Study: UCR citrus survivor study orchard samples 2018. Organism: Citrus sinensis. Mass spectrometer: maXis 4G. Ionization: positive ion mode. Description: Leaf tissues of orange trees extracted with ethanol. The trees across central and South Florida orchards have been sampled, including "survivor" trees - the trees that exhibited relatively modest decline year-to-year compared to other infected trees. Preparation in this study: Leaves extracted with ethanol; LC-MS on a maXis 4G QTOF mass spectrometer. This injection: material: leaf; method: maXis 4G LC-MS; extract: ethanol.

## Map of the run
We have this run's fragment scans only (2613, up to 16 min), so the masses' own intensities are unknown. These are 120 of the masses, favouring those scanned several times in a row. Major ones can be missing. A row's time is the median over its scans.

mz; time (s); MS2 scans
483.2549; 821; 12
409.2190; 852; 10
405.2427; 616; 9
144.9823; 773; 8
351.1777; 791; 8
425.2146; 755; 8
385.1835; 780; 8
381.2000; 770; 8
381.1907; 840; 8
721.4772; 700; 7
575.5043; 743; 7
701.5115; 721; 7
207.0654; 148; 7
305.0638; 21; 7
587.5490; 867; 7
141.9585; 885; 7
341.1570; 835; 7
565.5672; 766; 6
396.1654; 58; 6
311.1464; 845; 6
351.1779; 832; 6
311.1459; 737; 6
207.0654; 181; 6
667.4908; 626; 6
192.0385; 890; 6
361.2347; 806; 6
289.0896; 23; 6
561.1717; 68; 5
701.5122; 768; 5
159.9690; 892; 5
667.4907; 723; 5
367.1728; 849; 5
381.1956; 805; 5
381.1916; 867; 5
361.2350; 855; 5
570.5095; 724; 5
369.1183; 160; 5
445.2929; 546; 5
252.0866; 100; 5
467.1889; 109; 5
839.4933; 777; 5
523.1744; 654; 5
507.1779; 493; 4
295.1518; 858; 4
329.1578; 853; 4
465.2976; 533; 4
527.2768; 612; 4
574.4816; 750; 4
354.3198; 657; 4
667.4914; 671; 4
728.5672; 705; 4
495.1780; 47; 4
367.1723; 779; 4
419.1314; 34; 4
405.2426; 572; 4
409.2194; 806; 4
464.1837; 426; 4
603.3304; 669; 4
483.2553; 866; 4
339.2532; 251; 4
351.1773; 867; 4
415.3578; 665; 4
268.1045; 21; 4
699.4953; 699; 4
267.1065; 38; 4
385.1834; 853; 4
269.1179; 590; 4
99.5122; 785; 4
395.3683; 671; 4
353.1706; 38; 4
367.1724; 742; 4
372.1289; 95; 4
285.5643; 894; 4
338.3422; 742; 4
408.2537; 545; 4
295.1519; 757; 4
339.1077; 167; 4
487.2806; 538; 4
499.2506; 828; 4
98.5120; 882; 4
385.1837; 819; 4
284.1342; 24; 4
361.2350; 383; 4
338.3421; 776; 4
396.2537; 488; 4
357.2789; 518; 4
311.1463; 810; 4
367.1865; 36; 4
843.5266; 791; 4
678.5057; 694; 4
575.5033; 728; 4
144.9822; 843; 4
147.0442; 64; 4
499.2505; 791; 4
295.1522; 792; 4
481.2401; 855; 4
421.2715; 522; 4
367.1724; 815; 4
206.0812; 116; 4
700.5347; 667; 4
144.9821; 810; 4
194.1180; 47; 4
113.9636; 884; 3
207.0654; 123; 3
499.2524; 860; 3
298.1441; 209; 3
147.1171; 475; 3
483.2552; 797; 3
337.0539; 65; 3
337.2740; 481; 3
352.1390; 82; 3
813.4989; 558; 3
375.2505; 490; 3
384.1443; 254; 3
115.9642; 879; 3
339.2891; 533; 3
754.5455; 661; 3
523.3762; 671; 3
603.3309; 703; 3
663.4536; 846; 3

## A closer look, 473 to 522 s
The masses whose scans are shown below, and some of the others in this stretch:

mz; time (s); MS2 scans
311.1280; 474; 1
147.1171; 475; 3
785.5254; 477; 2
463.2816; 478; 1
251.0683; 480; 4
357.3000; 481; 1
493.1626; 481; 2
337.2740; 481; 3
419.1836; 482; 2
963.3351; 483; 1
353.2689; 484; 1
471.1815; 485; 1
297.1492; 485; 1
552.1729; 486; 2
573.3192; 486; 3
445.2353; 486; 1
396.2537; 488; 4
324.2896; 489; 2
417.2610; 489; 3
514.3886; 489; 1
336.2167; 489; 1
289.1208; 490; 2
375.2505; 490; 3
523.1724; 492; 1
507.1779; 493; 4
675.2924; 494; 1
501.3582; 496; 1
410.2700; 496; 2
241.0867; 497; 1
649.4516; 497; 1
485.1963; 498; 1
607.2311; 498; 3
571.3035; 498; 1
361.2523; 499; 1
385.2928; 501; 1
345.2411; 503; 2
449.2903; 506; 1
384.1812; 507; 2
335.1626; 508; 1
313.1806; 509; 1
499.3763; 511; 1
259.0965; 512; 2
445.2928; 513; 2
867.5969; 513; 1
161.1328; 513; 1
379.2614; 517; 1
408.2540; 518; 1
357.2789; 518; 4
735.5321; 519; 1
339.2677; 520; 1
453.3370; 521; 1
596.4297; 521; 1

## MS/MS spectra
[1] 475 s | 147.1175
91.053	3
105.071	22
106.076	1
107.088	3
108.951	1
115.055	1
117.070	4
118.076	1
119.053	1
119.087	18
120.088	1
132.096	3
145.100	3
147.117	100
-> Composition C11H15+; not identified further. This scan alone may not settle the call.

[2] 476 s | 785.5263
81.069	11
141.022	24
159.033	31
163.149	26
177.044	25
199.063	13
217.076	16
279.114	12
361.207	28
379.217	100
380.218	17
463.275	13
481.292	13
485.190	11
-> Unassigned.

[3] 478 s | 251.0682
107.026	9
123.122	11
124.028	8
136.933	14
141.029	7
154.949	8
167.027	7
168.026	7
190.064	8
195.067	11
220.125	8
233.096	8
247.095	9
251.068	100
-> No annotation.

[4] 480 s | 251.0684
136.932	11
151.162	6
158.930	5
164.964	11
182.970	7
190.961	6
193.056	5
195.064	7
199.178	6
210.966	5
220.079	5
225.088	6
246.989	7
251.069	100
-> Tentative composition C14H12NaO3+. Another ion of the same compound would help confirm this.

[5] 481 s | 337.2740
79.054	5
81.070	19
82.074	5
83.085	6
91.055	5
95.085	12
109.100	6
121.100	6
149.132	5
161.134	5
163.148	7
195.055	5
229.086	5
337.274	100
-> Composition C21H37O3+; not identified further.

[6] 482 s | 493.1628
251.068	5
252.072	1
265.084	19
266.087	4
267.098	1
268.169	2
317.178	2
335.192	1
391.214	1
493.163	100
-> Ion C29H26NaO6+, likely [M+Na]+ of C29H26O6; structure open. (p = 0.82). Likely class: Coumarins and derivatives.
Peak assignments:
- 251.068: C14H12NaO3+
- 265.084: C15H14NaO3+
- 267.098: C15H16NaO3+
- 493.163: C29H26NaO6+ precursor

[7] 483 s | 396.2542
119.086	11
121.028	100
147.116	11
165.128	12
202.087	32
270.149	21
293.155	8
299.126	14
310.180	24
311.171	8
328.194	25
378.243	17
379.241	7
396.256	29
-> Ion C25H34NO3+, likely [M+H]+ of C25H33NO3; structure open. (p = 0.82).
Peak assignments:
- 119.086: C9H11+
- 121.028: C7H5O2+
- 147.116: C11H15+
- 165.128: C11H17O+
- 270.149: C17H20NO2+ (C8H14O lost)
- 293.155: C20H21O2+ (C5H13NO lost)
- 310.180: C20H24NO2+ (C5H10O lost)
- 378.243: C25H32NO2+ (H2O lost)
- 396.256: C25H34NO3+ precursor

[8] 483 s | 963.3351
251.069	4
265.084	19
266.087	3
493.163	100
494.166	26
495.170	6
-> Tentative composition C58H52NaO12+. Another ion of the same compound would help confirm this. (p = 0.84).
Peak assignments:
- 265.084: C15H14NaO3+

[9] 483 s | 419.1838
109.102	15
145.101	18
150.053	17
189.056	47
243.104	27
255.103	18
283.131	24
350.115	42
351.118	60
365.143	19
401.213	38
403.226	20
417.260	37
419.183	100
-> Composition C24H28NaO5+; not identified further. This scan alone may not settle the call.

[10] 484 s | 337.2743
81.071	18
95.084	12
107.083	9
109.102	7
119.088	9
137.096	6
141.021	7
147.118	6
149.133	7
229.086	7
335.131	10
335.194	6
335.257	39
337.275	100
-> Composition C21H37O3+; not identified further.

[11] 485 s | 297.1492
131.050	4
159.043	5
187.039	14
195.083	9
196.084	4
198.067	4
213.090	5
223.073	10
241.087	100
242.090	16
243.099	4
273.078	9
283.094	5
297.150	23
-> Tentative composition C19H21O3+. This scan alone may not settle the call. (p = 0.90).
Peak assignments:
- 187.039: C11H7O3+ (C8H14 lost)
- 241.087: C15H13O3+ (C4H8 lost)
- 297.150: C19H21O3+ precursor

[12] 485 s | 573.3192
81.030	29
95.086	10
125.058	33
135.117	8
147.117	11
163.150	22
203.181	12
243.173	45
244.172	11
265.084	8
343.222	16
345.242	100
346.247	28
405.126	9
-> Tentative composition C34H46NaO6+. (p = 0.59).
Peak assignments:
- 81.030: C3H6NaO+
- 95.086: C7H11+
- 125.058: C5H10NaO2+
- 135.117: C10H15+
- 147.117: C11H15+
- 243.173: C15H24NaO+
- 265.084: C15H14NaO3+
- 343.222: C20H32NaO3+
- 345.242: C22H33O3+

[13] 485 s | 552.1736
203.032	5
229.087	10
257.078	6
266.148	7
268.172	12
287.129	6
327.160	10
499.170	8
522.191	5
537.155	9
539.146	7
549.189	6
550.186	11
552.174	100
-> Not annotated.

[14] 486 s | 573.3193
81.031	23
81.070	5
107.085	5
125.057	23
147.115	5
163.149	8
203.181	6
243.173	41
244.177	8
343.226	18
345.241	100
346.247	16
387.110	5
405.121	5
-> Tentative composition C34H46NaO6+. (p = 0.59).
Peak assignments:
- 81.031: C3H6NaO+
- 81.070: C6H9+
- 107.085: C8H11+
- 125.057: C5H10NaO2+
- 163.149: C12H19+
- 343.226: C22H31O3+

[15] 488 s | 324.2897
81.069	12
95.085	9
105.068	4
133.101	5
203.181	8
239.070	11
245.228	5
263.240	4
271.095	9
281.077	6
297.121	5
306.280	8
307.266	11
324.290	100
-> Ion C20H38NO2+, likely [M+H]+ of C20H37NO2; structure open.

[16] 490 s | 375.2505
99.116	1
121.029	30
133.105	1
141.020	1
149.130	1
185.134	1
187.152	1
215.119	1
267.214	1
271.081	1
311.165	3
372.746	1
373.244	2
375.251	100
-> Tentatively the lipid MG 18:3 (C21H36O4, [M+Na]+). Another ion of the same compound would help confirm this. (p = 0.64).
Peak assignments:
- 121.029: C7H5O2+
- 375.251: C21H36NaO4+ precursor

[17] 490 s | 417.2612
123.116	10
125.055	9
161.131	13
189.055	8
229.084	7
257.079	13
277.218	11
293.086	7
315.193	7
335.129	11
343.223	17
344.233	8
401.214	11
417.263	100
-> Tentative composition C23H38NaO5+.

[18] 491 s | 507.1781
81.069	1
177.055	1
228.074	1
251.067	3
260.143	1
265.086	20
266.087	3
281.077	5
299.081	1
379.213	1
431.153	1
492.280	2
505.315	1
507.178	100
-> Tentative composition C30H28NaO6+. This scan alone may not settle the call. (p = 0.84).
Peak assignments:
- 81.069: C6H9+
- 177.055: C10H9O3+
- 251.067: C14H12NaO3+
- 265.086: C17H13O3+
- 281.077: C15H14NaO4+
- 507.178: C30H28NaO6+ precursor

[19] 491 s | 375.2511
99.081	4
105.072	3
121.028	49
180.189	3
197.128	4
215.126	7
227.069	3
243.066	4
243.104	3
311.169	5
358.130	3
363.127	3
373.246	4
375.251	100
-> Tentatively the lipid MG 18:3 (C21H36O4, [M+Na]+). Another ion of the same compound would help confirm this. (p = 0.54).
Peak assignments:
- 99.081: C6H11O+
- 121.028: C7H5O2+
- 215.126: C9H20NaO4+ (C12H16 lost)
- 375.251: C21H36NaO4+ precursor

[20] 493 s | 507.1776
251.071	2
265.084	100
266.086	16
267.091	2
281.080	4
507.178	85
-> Tentative composition C30H28NaO6+. (p = 0.86).
Peak assignments:
- 265.084: C15H14NaO3+
- 507.178: C30H28NaO6+ precursor

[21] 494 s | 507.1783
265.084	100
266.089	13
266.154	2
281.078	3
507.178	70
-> Tentative composition C30H28NaO6+. (p = 0.64).
Peak assignments:
- 265.084: C15H14NaO3+
- 507.178: C30H28NaO6+ precursor

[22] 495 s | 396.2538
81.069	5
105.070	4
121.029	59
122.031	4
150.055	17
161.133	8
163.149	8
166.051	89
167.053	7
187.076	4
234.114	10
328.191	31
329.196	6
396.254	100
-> Tentative composition C25H34NO3+. (p = 0.89).
Peak assignments:
- 81.069: C6H9+
- 105.070: C8H9+
- 121.029: C7H5O2+
- 150.055: C8H8NO2+
- 161.133: C12H17+
- 163.149: C12H19+
- 166.051: C8H8NO3+
- 187.076: C12H11O2+
- 234.114: C13H16NO3+ (C12H18 lost)
- 328.191: C20H26NO3+ (C5H8 lost)
- 396.254: C25H34NO3+ precursor

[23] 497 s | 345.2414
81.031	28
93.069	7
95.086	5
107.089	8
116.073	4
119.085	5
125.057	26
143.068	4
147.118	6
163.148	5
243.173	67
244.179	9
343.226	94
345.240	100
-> Ion C20H34NaO3+, likely [M+Na]+ of C20H34O3; structure open. (p = 0.70).
Peak assignments:
- 81.031: C3H6NaO+
- 93.069: C7H9+
- 95.086: C7H11+
- 119.085: C9H11+
- 125.057: C5H10NaO2+
- 143.068: C5H12NaO3+
- 163.148: C12H19+ (C8H15NaO3 lost)
- 345.240: C20H34NaO3+ precursor
Candidates for C20H34O3 [M+Na]+, with the chance of each:
- 6% CC(C)CC(=O)OC1CC(C)(C)C2CCC3(C)CC12CCC3O
- 6% CC(C)CC(=O)OC1CC2(C)OC(C)(C)C1CC1C(C)CCC12
- 4% CC1=CCC2(C)CCC(O)(C(C)C)C2C(OC(=O)CC(C)C)C1
- 84% none of these

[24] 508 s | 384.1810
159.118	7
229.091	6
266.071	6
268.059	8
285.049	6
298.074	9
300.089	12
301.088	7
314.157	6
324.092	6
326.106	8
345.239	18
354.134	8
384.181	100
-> Tentative composition C22H26NO5+.

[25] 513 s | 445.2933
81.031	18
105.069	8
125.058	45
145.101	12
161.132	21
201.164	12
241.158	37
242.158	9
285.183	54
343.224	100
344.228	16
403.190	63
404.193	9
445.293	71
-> Ion C25H42NaO5+, likely [M+Na]+ of C25H42O5; structure open. (p = 0.93). Likely class: Prenol lipids.
Peak assignments:
- 81.031: C3H6NaO+
- 105.069: C8H9+
- 125.058: C5H10NaO2+
- 145.101: C11H13+
- 161.132: C12H17+
- 201.164: C15H21+
- 241.158: C17H21O+
- 285.183: C17H26NaO2+ (C8H16O3 lost)
- 343.224: C20H32NaO3+ (C5H10O2 lost)
- 445.293: C25H42NaO5+ precursor

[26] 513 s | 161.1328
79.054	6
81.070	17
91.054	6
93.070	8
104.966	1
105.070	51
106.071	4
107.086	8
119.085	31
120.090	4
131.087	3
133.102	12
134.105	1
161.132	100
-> Composition C12H17+; not identified further. (p = 1.00).
Peak assignments:
- 79.054: C6H7+ (C6H10 lost)
- 81.070: C6H9+ (C6H8 lost)
- 91.054: C7H7+ (C5H10 lost)
- 93.070: C7H9+ (C5H8 lost)
- 105.070: C8H9+ (C4H8 lost)
- 107.086: C8H11+ (C4H6 lost)
- 119.085: C9H11+ (C3H6 lost)
- 133.102: C10H13+ (C2H4 lost)
- 161.132: C12H17+ precursor
Candidates for C12H18O [M+H-H2O]+, with the chance of each:
- 6% 1-ethenyl-2-methyl-5-prop-1-en-2-ylcyclohex-2-en-1-ol, C=CC1(O)CC(C(=C)C)CC=C1C
- 6% CC1(C)C2CC=C(C3(O)CC3)C1C2
- 4% 3-(6,6-dimethyl-2-bicyclo[3.1.1]hept-2-enyl)prop-2-en-1-ol, CC1(C)C2CC=C(C=CCO)C1C2
- 3% 4,7-dimethyl-2,3,4,4a,5,6-hexahydronaphthalen-2-ol, CC1=CC2=CC(O)CC(C)C2CC1
- 81% none of these

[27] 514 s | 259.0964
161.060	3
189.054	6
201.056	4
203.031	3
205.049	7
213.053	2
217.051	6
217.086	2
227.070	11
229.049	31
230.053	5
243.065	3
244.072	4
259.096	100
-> Composition C15H15O4+; not identified further. (p = 1.00). Likely class: Coumarins and derivatives.
Peak assignments:
- 161.060: C10H9O2+ (C5H6O2 lost)
- 189.054: C11H9O3+ (C4H6O lost)
- 201.056: C12H9O3+ (C3H6O lost)
- 205.049: C11H9O4+ (C4H6 lost)
- 217.051: C12H9O4+ (C3H6 lost)
- 217.086: C13H13O3+ (C2H2O lost)
- 227.070: C14H11O3+ (CH4O lost)
- 229.049: C13H9O4+ (C2H6 lost)
- 243.065: C14H11O4+ (CH4 lost)
- 244.072: C14H12O4+•
- 259.096: C15H15O4+ precursor

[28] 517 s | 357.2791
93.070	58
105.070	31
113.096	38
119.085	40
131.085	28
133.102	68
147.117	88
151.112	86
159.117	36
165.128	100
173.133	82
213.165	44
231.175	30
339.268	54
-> Composition C24H37O2+; not identified further. (p = 1.00).
Peak assignments:
- 93.070: C7H9+
- 105.070: C8H9+
- 113.096: C7H13O+
- 119.085: C9H11+
- 131.085: C10H11+
- 133.102: C10H13+
- 147.117: C11H15+
- 151.112: C10H15O+
- 159.117: C12H15+ (C12H22O2 lost)
- 165.128: C11H17O+ (C13H20O lost)
- 173.133: C13H17+ (C11H20O2 lost)
- 213.165: C16H21+ (C8H16O2 lost)
- 231.175: C16H23O+ (C8H14O lost)
- 339.268: C24H35O+ (H2O lost)

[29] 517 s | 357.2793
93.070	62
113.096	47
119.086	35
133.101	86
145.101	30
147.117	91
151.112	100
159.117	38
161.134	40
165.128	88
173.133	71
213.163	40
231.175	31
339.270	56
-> Composition C24H37O2+; not identified further. (p = 1.00).
Peak assignments:
- 93.070: C7H9+
- 113.096: C7H13O+
- 119.086: C9H11+
- 133.101: C10H13+
- 145.101: C11H13+
- 147.117: C11H15+
- 151.112: C10H15O+
- 159.117: C12H15+ (C12H22O2 lost)
- 165.128: C11H17O+ (C13H20O lost)
- 173.133: C13H17+ (C11H20O2 lost)
- 213.163: C16H21+ (C8H16O2 lost)
- 231.175: C16H23O+ (C8H14O lost)
- 339.270: C24H35O+ (H2O lost)

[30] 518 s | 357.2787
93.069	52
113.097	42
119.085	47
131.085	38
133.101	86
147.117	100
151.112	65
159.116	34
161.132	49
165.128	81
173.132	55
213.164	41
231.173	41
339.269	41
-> Composition C24H37O2+; not identified further. (p = 1.00).
Peak assignments:
- 93.069: C7H9+
- 113.097: C7H13O+
- 119.085: C9H11+
- 131.085: C10H11+
- 133.101: C10H13+
- 147.117: C11H15+
- 151.112: C10H15O+
- 159.116: C12H15+ (C12H22O2 lost)
- 161.132: C12H17+ (C12H20O2 lost)
- 165.128: C11H17O+ (C13H20O lost)
- 173.132: C13H17+ (C11H20O2 lost)
- 213.164: C16H21+ (C8H16O2 lost)
- 231.173: C16H23O+ (C8H14O lost)
- 339.269: C24H35O+ (H2O lost)

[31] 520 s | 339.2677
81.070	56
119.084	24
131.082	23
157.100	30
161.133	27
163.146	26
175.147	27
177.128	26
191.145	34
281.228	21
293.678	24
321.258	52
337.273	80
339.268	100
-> Composition C24H35O+; not identified further. This scan alone may not settle the call. Much of the strong signal is not assigned to this ion.

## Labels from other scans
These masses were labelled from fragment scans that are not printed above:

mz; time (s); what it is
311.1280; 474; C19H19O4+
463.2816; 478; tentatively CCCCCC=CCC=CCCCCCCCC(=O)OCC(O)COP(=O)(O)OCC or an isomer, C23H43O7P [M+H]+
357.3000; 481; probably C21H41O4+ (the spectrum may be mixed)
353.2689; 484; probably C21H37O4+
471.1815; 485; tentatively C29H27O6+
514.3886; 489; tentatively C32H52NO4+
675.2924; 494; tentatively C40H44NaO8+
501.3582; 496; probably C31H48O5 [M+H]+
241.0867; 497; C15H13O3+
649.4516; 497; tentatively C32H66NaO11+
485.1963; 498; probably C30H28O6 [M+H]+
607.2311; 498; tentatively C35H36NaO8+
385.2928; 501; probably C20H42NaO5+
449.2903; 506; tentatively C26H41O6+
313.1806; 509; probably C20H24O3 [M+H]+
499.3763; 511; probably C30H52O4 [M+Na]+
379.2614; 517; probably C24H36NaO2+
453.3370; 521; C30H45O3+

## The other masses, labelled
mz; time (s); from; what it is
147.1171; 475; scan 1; probably C11H15+
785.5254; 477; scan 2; unlabelled
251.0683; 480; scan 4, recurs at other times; tentatively C14H12NaO3+ (perhaps background, or a peak's tail)
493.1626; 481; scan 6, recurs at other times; probably C29H26O6 [M+Na]+ (perhaps background, or a peak's tail)
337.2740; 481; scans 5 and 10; probably C21H37O3+
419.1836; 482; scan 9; probably C24H28NaO5+
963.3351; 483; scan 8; tentatively C58H52NaO12+
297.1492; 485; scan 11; tentatively C19H21O3+
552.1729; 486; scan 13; unlabelled
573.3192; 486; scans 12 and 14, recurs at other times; tentatively C34H46NaO6+ (perhaps background, or a peak's tail)
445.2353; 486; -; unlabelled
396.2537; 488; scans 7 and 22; probably C25H33NO3 [M+H]+
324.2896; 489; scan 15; probably C20H37NO2 [M+H]+
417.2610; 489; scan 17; tentatively C23H38NaO5+
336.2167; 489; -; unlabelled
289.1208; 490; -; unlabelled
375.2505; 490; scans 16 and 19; tentatively MG 18:3, C21H36O4 [M+Na]+
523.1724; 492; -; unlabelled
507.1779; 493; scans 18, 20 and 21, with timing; probably [M+Na]+ of the molecule that gives 485.1963 (C30H28O6)
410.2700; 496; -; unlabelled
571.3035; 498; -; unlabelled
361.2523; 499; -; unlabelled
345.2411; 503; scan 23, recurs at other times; probably C20H34O3 [M+Na]+ (perhaps background, or a peak's tail)
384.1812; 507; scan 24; tentatively C22H26NO5+
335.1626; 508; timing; probably [M+Na]+ of the molecule that gives 313.1806 (C20H24O3)
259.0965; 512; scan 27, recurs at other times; C15H15O4+ (perhaps background, or a peak's tail)
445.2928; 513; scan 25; probably C25H42O5 [M+Na]+
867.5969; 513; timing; probably [2M+Na]+ of the molecule that gives 445.2928 (C25H42O5)
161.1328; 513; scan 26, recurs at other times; C12H17+ (perhaps background, or a peak's tail)
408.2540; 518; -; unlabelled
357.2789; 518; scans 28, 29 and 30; C24H37O2+
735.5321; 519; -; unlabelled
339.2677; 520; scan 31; probably C24H35O+ (the spectrum may be mixed)
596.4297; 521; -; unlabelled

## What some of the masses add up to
- At 498 s, 2 masses probably come from one molecule, C30H28O6: 485.1963 [M+H]+ and 507.1779 [M+Na]+.
- At 509 s, 2 masses probably come from one molecule, C20H24O3: 313.1806 [M+H]+ and 335.1626 [M+Na]+.
- At 513 s, 2 masses probably come from one molecule, C25H42O5: 445.2928 [M+Na]+ and 867.5969 [2M+Na]+.